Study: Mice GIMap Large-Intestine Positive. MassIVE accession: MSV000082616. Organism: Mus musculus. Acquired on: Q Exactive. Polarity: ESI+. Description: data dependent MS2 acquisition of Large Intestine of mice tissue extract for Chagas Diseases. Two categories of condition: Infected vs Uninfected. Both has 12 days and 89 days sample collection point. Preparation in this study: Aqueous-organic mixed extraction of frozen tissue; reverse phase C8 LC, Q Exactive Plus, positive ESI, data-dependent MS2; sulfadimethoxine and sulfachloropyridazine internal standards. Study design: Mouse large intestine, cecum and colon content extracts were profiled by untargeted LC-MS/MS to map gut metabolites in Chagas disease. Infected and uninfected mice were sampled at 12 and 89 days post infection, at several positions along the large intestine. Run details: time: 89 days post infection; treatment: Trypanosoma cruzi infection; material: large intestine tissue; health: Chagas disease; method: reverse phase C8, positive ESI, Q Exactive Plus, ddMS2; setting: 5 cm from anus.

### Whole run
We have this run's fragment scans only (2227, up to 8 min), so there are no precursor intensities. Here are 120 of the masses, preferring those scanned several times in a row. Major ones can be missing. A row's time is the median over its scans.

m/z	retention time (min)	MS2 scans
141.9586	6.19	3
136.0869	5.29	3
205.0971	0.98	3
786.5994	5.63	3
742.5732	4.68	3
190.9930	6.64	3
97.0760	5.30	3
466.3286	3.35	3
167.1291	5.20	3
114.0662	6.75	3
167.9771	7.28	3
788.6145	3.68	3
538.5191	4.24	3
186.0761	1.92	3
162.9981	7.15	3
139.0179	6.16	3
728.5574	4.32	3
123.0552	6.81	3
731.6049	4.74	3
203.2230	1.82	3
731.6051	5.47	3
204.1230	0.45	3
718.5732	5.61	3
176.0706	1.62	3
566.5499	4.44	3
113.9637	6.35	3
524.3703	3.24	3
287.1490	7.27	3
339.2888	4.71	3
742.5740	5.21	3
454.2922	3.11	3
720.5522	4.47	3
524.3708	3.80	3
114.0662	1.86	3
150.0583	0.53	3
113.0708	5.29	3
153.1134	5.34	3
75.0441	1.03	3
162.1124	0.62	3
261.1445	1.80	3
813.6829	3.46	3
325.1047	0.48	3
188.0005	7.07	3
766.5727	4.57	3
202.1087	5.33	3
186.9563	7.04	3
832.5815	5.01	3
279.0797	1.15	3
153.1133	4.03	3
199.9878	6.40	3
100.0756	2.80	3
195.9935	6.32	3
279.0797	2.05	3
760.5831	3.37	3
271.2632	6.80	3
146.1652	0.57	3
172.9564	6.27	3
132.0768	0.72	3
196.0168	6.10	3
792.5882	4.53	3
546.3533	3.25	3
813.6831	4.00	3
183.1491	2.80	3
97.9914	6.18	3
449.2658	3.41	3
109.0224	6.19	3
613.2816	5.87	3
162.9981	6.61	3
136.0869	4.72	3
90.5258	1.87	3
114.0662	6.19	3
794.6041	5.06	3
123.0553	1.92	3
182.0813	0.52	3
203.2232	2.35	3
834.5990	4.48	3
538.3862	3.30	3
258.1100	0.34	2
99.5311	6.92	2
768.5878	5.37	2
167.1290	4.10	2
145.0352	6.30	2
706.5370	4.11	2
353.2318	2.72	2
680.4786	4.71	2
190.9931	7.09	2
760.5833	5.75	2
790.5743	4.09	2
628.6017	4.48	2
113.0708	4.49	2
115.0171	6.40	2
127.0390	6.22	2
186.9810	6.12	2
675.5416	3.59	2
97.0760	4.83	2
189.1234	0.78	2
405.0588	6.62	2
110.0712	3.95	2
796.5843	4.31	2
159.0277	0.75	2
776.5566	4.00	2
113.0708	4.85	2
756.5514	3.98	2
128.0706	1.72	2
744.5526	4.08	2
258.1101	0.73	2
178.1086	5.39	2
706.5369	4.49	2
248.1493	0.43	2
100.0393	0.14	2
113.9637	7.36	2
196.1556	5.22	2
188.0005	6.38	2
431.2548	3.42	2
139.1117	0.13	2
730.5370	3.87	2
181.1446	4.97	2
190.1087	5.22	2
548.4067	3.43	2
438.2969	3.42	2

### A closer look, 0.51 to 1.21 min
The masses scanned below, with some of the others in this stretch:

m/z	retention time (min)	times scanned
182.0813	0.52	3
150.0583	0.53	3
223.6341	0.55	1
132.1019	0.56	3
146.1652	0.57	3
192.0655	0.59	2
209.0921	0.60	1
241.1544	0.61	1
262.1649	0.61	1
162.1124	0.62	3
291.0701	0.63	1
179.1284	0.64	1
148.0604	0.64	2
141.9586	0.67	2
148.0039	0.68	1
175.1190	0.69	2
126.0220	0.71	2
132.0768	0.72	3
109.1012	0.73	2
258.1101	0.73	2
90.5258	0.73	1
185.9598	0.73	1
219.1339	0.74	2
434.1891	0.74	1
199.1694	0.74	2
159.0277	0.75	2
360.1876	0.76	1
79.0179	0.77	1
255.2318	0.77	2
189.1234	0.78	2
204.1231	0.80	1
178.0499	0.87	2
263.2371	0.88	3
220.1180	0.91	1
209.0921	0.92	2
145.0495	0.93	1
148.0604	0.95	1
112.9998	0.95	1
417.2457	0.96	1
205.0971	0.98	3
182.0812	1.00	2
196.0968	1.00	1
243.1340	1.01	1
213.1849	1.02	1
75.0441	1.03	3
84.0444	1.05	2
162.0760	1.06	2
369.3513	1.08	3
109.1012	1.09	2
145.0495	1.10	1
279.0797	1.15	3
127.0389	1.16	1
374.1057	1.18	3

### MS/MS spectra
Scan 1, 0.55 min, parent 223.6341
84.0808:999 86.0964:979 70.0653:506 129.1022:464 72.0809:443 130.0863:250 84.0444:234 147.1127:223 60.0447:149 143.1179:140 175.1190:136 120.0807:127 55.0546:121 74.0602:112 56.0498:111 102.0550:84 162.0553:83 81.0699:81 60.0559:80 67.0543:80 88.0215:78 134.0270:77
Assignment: No annotation.

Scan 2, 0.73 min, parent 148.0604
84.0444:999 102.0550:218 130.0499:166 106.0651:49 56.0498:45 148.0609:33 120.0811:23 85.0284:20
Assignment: [M+H]+ of glutamic acid (C5H9NO4); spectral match. C(=O)(O)C(N)CCC(=O)O.
Fragment ions:
148.0609 C5H10NO4+ precursor
130.0499 C5H8NO3+ (H2O lost)
102.0550 C4H8NO2+ (CH2O2 lost)
85.0284 C4H5O2+ (CH5NO2 lost)
84.0444 C4H6NO+ (CH2O2 + H2O lost)
56.0498 C3H6N+ (C2H4O4 lost)

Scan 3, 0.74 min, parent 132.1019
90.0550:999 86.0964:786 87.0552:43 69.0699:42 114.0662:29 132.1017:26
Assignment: Composition C6H14NO2+; not identified further.
Fragment ions:
132.1017 C6H14NO2+ precursor
90.0550 C3H8NO2+ (C3H6 lost)
86.0964 C5H12N+ (CH2O2 lost)
69.0699 C5H9+ (CH5NO2 lost)

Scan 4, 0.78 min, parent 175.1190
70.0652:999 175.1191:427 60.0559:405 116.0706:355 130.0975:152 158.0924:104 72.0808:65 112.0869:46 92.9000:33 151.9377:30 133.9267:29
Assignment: [M+H]+, C6H14N4O2, N=C(N)NCCCC(N)C(=O)O, Arginine [level 2].
Fragment ions:
175.1191 C6H15N4O2+ precursor
158.0924 C6H12N3O2+ (NH3 lost)
130.0975 C5H12N3O+ (CH3NO lost)
116.0706 C5H10NO2+ (piece *CCCC(N)C(=O)O)
112.0869 C5H10N3+ (CH5NO2 lost)
72.0808 C4H10N+
70.0652 C4H8N+

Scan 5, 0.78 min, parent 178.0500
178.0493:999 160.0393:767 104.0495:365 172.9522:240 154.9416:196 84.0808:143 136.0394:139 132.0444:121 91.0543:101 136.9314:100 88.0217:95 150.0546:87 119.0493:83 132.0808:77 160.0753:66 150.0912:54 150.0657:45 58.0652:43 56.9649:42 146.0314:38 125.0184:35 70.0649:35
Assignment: Composition C9H8NO3+; not identified further.
Possible structures (probability):
0.23 N-Acetyl Mesalazine, CC(=O)Nc1ccc(O)c(C(=O)O)c1 as [M+H-H2O]+
0.04 2-hydroxy-1H-indole-3-carboxylic acid, O=C(O)c1c(O)[nH]c2ccccc12 as [M+H]+
0.03 Dermadin, [C-]#[N+]C1=CC2OC2(C=CC(=O)O)C1 as [M+H]+
0.70 something else
Fragment ions:
178.0493 C9H8NO3+ precursor
160.0393 C9H6NO2+ (H2O lost)
150.0546 C8H8NO2+ (CO lost)
136.0394 C7H6NO2+ (C2H2O lost)
132.0444 C8H6NO+ (CH2O2 lost)
119.0493 C8H7O+ (CHNO2 lost)
104.0495 C7H6N+ (C2H2O3 lost)
91.0543 C7H7+ (C2HNO3 lost)

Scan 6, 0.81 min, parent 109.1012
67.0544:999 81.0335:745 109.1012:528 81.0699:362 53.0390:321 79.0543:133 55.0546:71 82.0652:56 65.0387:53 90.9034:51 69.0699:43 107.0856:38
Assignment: Composition C8H13+; not identified further.
Fragment ions:
109.1012 C8H13+ precursor
81.0699 C6H9+ (C2H4 lost)
79.0543 C6H7+ (C2H6 lost)
69.0699 C5H9+ (C3H4 lost)
67.0544 C5H7+ (C3H6 lost)
65.0387 C5H5+ (C3H8 lost)
55.0546 C4H7+ (C4H6 lost)
53.0390 C4H5+ (C4H8 lost)

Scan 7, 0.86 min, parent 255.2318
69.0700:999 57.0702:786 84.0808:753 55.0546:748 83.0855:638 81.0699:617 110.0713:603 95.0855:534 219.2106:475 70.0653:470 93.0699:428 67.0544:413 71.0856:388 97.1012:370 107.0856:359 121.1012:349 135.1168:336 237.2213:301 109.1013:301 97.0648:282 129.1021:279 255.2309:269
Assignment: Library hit: 16-hydroxypalmitic acid; C16H32O3; [M+H-H2O]+; O=C(O)CCCCCCCCCCCCCCCO. The spectrum does not place double bonds or branches.
Fragment ions:
255.2309 C16H31O2+ precursor
237.2213 C16H29O+ (H2O lost)
219.2106 C16H27+ (2 H2O lost)
135.1168 C10H15+
121.1012 C9H13+
109.1013 C8H13+
107.0856 C8H11+
97.1012 C7H13+
97.0648 C6H9O+
95.0855 C7H11+
93.0699 C7H9+
83.0855 C6H11+
81.0699 C6H9+
71.0856 C5H11+
69.0700 C5H9+
67.0544 C5H7+
57.0702 C4H9+
55.0546 C4H7+

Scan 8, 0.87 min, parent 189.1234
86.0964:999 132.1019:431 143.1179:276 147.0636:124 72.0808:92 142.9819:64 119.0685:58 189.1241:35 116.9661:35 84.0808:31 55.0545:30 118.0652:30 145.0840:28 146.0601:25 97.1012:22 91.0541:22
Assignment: Likely formula C8H16N2O3 ([M+H]+, ion C8H17N2O3+). Class: Carboxylic acids and derivatives.
Possible structures for C8H16N2O3 [M+H]+ (probability):
0.15 Gly-Ile, CCC(C)C(NC(=O)CN)C(=O)O
0.12 Gly-Leu, CC(C)CC(NC(=O)CN)C(=O)O
0.73 something else
Fragment ions:
189.1241 C8H17N2O3+ precursor
143.1179 C7H15N2O+ (CH2O2 lost)
132.1019 C6H14NO2+ (C2H3NO lost)
86.0964 C5H12N+
72.0808 C4H10N+

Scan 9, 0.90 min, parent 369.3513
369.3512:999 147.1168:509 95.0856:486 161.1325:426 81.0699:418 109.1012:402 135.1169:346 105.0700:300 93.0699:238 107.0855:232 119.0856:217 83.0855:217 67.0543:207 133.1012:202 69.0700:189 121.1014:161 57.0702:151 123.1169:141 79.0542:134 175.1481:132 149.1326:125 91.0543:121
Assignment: Precursor ion composition C27H45+; no structure assigned.
Fragment ions:
369.3512 C27H45+ precursor
175.1481 C13H19+
161.1325 C12H17+
149.1326 C11H17+
147.1168 C11H15+
135.1169 C10H15+
133.1012 C10H13+
123.1169 C9H15+
121.1014 C9H13+
119.0856 C9H11+
109.1012 C8H13+
107.0855 C8H11+
105.0700 C8H9+
95.0856 C7H11+
93.0699 C7H9+
91.0543 C7H7+
83.0855 C6H11+
81.0699 C6H9+
79.0542 C6H7+
69.0700 C5H9+
67.0543 C5H7+
57.0702 C4H9+

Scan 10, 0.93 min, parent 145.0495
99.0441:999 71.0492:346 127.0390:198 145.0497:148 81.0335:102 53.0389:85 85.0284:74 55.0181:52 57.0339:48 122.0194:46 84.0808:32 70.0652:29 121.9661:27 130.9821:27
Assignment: Composition C6H9O4+; not identified further.
Fragment ions:
145.0497 C6H9O4+ precursor
127.0390 C6H7O3+ (H2O lost)
99.0441 C5H7O2+ (CH2O2 lost)
85.0284 C4H5O2+ (C2H4O2 lost)
81.0335 C5H5O+ (CH2O2 + H2O lost)
71.0492 C4H7O+ (C2H2O3 lost)
57.0339 C3H5O+ (C3H4O3 lost)
55.0181 C3H3O+ (C3H6O3 lost)
53.0389 C4H5+ (C2H4O4 lost)

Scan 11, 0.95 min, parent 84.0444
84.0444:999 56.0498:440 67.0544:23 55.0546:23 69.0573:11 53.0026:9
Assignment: Composition C4H6NO+; not identified further. May be an in-source fragment.
Fragment ions:
84.0444 C4H6NO+ precursor
56.0498 C3H6N+ (CO lost)

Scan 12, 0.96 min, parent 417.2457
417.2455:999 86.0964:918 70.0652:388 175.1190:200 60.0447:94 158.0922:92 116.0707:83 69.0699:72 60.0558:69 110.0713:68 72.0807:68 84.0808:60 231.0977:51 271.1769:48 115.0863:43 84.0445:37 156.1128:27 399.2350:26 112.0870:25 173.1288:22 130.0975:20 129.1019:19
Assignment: Likely formula C17H32N6O6 ([M+H]+, ion C17H33N6O6+).
Fragment ions:
417.2455 C17H33N6O6+ precursor
271.1769 C12H23N4O3+
231.0977 C9H15N2O5+
175.1190 C6H15N4O2+
158.0922 C6H12N3O2+
116.0707 C5H10NO2+
115.0863 C5H11N2O+
110.0713 C5H8N3+
86.0964 C5H12N+
84.0808 C5H10N+
84.0445 C4H6NO+
72.0807 C4H10N+
70.0652 C4H8N+
69.0699 C5H9+
60.0447 C2H6NO+

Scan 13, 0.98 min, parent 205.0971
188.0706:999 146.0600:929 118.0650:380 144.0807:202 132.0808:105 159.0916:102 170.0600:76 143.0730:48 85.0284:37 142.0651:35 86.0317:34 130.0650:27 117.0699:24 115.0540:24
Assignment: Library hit: Tryptophan; C11H12N2O2; [M+H]+; NC(Cc1c[nH]c2ccccc12)C(=O)O.
Fragment ions:
188.0706 C11H10NO2+ (NH3 lost)
170.0600 C11H8NO+ (H2O + NH3 lost)
159.0916 C10H11N2+ tryptophan immonium
146.0600 C9H8NO+ (C2H5NO lost)
144.0807 C10H10N+ (CH3NO2 lost)
142.0651 C10H8N+ (CH5NO2 lost)
132.0808 C9H10N+ (piece *Cc1c[nH]c2ccccc12)
130.0650 C9H8N+ indolylmethyl (quinolinium)
118.0650 C8H8N+ (piece *c1c[nH]c2ccccc12)
117.0699 C9H9+ (C2H4N2O2 lost)
115.0540 C9H7+ (C2H6N2O2 lost)

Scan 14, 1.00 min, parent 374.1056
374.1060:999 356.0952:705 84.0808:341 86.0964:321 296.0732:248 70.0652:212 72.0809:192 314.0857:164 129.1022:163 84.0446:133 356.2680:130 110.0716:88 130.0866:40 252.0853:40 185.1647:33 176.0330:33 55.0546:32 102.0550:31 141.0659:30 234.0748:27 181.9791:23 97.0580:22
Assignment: Likely formula C13H21NO10 ([M+Na]+, ion C13H21NNaO10+).
Possible structures for C13H21NO10 [M+Na]+ (probability):
0.16 N-Acetyl-9-O-acetylneuraminic acid, CC(=O)NC1C(O)CC(O)(C(=O)O)OC1C(O)C(O)COC(C)=O
0.14 CC(=O)NC1C(OC(C)=O)CC(O)(C(=O)O)OC1C(O)C(O)CO
0.07 7-O-Acetyl-N-acetylneuraminic acid, CC(=O)NC1C(O)CC(O)(C(=O)O)OC1C(OC(C)=O)C(O)CO
0.04 CC(=O)NC1C(O)CC(O)(C(=O)O)OC1C(O)C(CO)OC(C)=O
0.59 something else
Fragment ions:
374.1060 C13H21NNaO10+ precursor
356.0952 C13H19NNaO9+ (H2O lost)
314.0857 C11H17NNaO8+ (C2H4O2 lost)
296.0732 C11H15NNaO7+ (C2H6O3 lost)
130.0866 C6H12NO2+
102.0550 C4H8NO2+
86.0964 C5H12N+
84.0808 C5H10N+
84.0446 C4H6NO+
72.0809 C4H10N+
70.0652 C4H8N+
55.0546 C4H7+

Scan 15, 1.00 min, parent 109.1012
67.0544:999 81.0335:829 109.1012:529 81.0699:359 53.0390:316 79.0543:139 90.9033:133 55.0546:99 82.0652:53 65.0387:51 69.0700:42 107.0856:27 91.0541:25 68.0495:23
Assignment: Composition C8H13+; not identified further. May be an in-source fragment.
Fragment ions:
109.1012 C8H13+ precursor
81.0699 C6H9+ (C2H4 lost)
79.0543 C6H7+ (C2H6 lost)
69.0700 C5H9+ (C3H4 lost)
67.0544 C5H7+ (C3H6 lost)
65.0387 C5H5+ (C3H8 lost)
55.0546 C4H7+ (C4H6 lost)
53.0390 C4H5+ (C4H8 lost)

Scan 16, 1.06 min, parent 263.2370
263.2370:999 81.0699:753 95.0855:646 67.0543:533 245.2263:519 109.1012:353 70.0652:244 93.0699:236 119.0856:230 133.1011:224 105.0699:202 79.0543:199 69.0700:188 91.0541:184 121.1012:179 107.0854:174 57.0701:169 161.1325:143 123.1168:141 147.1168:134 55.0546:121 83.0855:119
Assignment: FA 18:2, C18H32O2, [M+H-H2O]+ (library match).
Fragment ions:
263.2370 C18H31O+ precursor
161.1325 C12H17+
147.1168 C11H15+
133.1011 C10H13+
123.1168 C9H15+
121.1012 C9H13+
119.0856 C9H11+
109.1012 C8H13+
107.0854 C8H11+
105.0699 C8H9+
95.0855 C7H11+
93.0699 C7H9+
91.0541 C7H7+
83.0855 C6H11+
81.0699 C6H9+
79.0543 C6H7+
69.0700 C5H9+
67.0543 C5H7+
57.0701 C4H9+
55.0546 C4H7+

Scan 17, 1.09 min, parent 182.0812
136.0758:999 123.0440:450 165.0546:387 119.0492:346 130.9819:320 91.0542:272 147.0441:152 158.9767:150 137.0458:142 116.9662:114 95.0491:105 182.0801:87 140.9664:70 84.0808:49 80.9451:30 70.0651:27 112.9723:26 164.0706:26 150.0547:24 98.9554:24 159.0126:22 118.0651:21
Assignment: Composition C9H12NO3+; not identified further.
Fragment ions:
182.0801 C9H12NO3+ precursor
165.0546 C9H9O3+ (NH3 lost)
147.0441 C9H7O2+ (H2O + NH3 lost)
136.0758 C8H10NO+ (CH2O2 lost)
123.0440 C7H7O2+ (C2H5NO lost)
119.0492 C8H7O+ (CH5NO2 lost)
95.0491 C6H7O+ (C3H5NO2 lost)
91.0542 C7H7+ (C2H5NO3 lost)
84.0808 C5H10N+ (C4H2O3 lost)

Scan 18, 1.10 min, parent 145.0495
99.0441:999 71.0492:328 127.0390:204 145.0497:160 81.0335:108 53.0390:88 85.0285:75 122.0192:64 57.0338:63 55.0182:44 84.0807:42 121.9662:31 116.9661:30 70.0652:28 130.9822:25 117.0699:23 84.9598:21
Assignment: Composition C6H9O4+; not identified further.
Fragment ions:
145.0497 C6H9O4+ precursor
127.0390 C6H7O3+ (H2O lost)
99.0441 C5H7O2+ (CH2O2 lost)
85.0285 C4H5O2+ (C2H4O2 lost)
81.0335 C5H5O+ (CH2O2 + H2O lost)
71.0492 C4H7O+ (C2H2O3 lost)
57.0338 C3H5O+ (C3H4O3 lost)
55.0182 C3H3O+ (C3H6O3 lost)
53.0390 C4H5+ (C2H4O4 lost)

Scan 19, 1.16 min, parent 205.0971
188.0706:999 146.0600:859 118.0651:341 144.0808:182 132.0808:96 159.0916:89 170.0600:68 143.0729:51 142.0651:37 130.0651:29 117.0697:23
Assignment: [M+H]+, C11H12N2O2, O=C(O)C(N)Cc1c[nH]c2ccccc12, Tryptophan [level 2].
Fragment ions:
188.0706 C11H10NO2+ (NH3 lost)
170.0600 C11H8NO+ (H2O + NH3 lost)
159.0916 C10H11N2+ tryptophan immonium
146.0600 C9H8NO+ (C2H5NO lost)
144.0808 C10H10N+ (CH3NO2 lost)
142.0651 C10H8N+ (CH5NO2 lost)
132.0808 C9H10N+ (piece *Cc1c[nH]c2ccccc12)
130.0651 C9H8N+ indolylmethyl (quinolinium)
118.0651 C8H8N+ (piece *c1c[nH]c2ccccc12)
117.0697 C9H9+ (C2H4N2O2 lost)

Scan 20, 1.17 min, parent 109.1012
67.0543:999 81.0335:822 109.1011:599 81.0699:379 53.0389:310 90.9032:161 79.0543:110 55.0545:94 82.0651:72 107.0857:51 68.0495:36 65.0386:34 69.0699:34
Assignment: Composition C8H13+; not identified further. May be an in-source fragment.
Fragment ions:
109.1011 C8H13+ precursor
81.0699 C6H9+ (C2H4 lost)
79.0543 C6H7+ (C2H6 lost)
67.0543 C5H7+ (C3H6 lost)
55.0545 C4H7+ (C4H6 lost)
53.0389 C4H5+ (C4H8 lost)

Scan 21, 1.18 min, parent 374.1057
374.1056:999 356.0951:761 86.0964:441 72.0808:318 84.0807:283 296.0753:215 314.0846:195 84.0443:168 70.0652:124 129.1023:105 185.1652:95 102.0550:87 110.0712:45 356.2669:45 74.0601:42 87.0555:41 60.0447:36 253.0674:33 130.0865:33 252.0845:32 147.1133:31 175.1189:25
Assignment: Likely formula C13H21NO10 ([M+Na]+, ion C13H21NNaO10+).
Possible structures for C13H21NO10 [M+Na]+ (probability):
0.16 N-Acetyl-9-O-acetylneuraminic acid, CC(=O)NC1C(O)CC(O)(C(=O)O)OC1C(O)C(O)COC(C)=O
0.14 CC(=O)NC1C(OC(C)=O)CC(O)(C(=O)O)OC1C(O)C(O)CO
0.07 7-O-Acetyl-N-acetylneuraminic acid, CC(=O)NC1C(O)CC(O)(C(=O)O)OC1C(OC(C)=O)C(O)CO
0.04 CC(=O)NC1C(O)CC(O)(C(=O)O)OC1C(O)C(CO)OC(C)=O
0.59 something else
Fragment ions:
374.1056 C13H21NNaO10+ precursor
356.0951 C13H19NNaO9+ (H2O lost)
314.0846 C11H17NNaO8+ (C2H4O2 lost)
296.0753 C13H14NO7+
253.0674 C10H14NaO6+
252.0845 C10H15NNaO5+
130.0865 C6H12NO2+
102.0550 C4H8NO2+
86.0964 C5H12N+
84.0807 C5H10N+
84.0443 C4H6NO+
74.0601 C3H8NO+
72.0808 C4H10N+
70.0652 C4H8N+
60.0447 C2H6NO+

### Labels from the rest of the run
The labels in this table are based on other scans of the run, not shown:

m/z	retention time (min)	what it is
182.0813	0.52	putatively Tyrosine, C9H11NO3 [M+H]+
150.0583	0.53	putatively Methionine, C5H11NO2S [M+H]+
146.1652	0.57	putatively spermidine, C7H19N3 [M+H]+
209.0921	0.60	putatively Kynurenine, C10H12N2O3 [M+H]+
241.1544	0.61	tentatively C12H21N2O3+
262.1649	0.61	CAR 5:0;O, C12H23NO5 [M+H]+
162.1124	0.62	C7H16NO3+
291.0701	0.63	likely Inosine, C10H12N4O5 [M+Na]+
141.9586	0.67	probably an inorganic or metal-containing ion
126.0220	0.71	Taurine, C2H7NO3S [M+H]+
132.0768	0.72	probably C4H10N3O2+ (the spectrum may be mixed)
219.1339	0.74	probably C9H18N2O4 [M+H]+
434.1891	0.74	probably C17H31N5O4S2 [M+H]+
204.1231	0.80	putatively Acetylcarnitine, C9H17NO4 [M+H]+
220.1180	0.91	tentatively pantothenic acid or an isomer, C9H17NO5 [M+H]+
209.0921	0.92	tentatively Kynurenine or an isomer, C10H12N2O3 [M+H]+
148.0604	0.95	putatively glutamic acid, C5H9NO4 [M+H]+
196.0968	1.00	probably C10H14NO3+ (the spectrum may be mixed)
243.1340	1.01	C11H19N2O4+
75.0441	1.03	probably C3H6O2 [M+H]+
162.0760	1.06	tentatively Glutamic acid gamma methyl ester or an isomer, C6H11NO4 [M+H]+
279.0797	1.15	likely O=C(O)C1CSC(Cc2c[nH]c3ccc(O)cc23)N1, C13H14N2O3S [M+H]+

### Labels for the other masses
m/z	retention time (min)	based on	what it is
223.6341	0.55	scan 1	unknown
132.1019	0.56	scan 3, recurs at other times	C6H14NO2+ (perhaps background, or a peak's tail)
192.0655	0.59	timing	probably [M+H-NH3]+ of the molecule that gives 209.0921 (putatively Kynurenine)
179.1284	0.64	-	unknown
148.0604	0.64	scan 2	putatively glutamic acid, C5H9NO4 [M+H]+
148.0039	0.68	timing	probably [M+Na]+ of the molecule that gives 126.0220 (Taurine)
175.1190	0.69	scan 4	putatively Arginine, C6H14N4O2 [M+H]+
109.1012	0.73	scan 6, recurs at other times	C8H13+ (perhaps background, or a peak's tail)
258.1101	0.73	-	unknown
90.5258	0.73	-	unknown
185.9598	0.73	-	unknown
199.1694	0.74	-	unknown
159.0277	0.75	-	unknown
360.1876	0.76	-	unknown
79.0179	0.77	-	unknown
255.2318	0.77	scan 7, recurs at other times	putatively 16-hydroxypalmitic acid or an isomer, C16H32O3 [M+H-H2O]+ (perhaps background, or a peak's tail)
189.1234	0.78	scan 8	probably C8H16N2O3 [M+H]+
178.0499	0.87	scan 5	C9H8NO3+
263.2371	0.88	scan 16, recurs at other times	putatively FA 18:2, C18H32O2 [M+H-H2O]+ (perhaps background, or a peak's tail)
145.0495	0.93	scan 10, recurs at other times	C6H9O4+ (perhaps background, or a peak's tail)
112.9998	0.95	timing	probably [M+K]+ of the molecule that gives 75.0441 (C3H6O2)
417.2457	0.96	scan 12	probably C17H32N6O6 [M+H]+
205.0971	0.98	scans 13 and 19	putatively Tryptophan, C11H12N2O2 [M+H]+
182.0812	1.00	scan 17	C9H12NO3+
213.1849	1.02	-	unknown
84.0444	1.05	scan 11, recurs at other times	C4H6NO+ (perhaps background, or a peak's tail)
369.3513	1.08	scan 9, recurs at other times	C27H45+ (perhaps background, or a peak's tail)
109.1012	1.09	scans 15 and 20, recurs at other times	C8H13+ (perhaps background, or a peak's tail)
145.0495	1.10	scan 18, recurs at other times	C6H9O4+ (perhaps background, or a peak's tail)
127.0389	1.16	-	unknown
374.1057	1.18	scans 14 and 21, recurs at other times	probably C13H21NO10 [M+Na]+ (perhaps background, or a peak's tail)

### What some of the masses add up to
- At 0.60 min, 2 masses probably come from one molecule, putatively Kynurenine (C10H12N2O3): 209.0921 [M+H]+ and 192.0655 [M+H-NH3]+.
- At 0.71 min, 2 masses probably come from one molecule, Taurine (C2H7NO3S): 126.0220 [M+H]+ and 148.0039 [M+Na]+.
- At 1.03 min, 2 masses probably come from one molecule, C3H6O2: 75.0441 [M+H]+ and 112.9998 [M+K]+.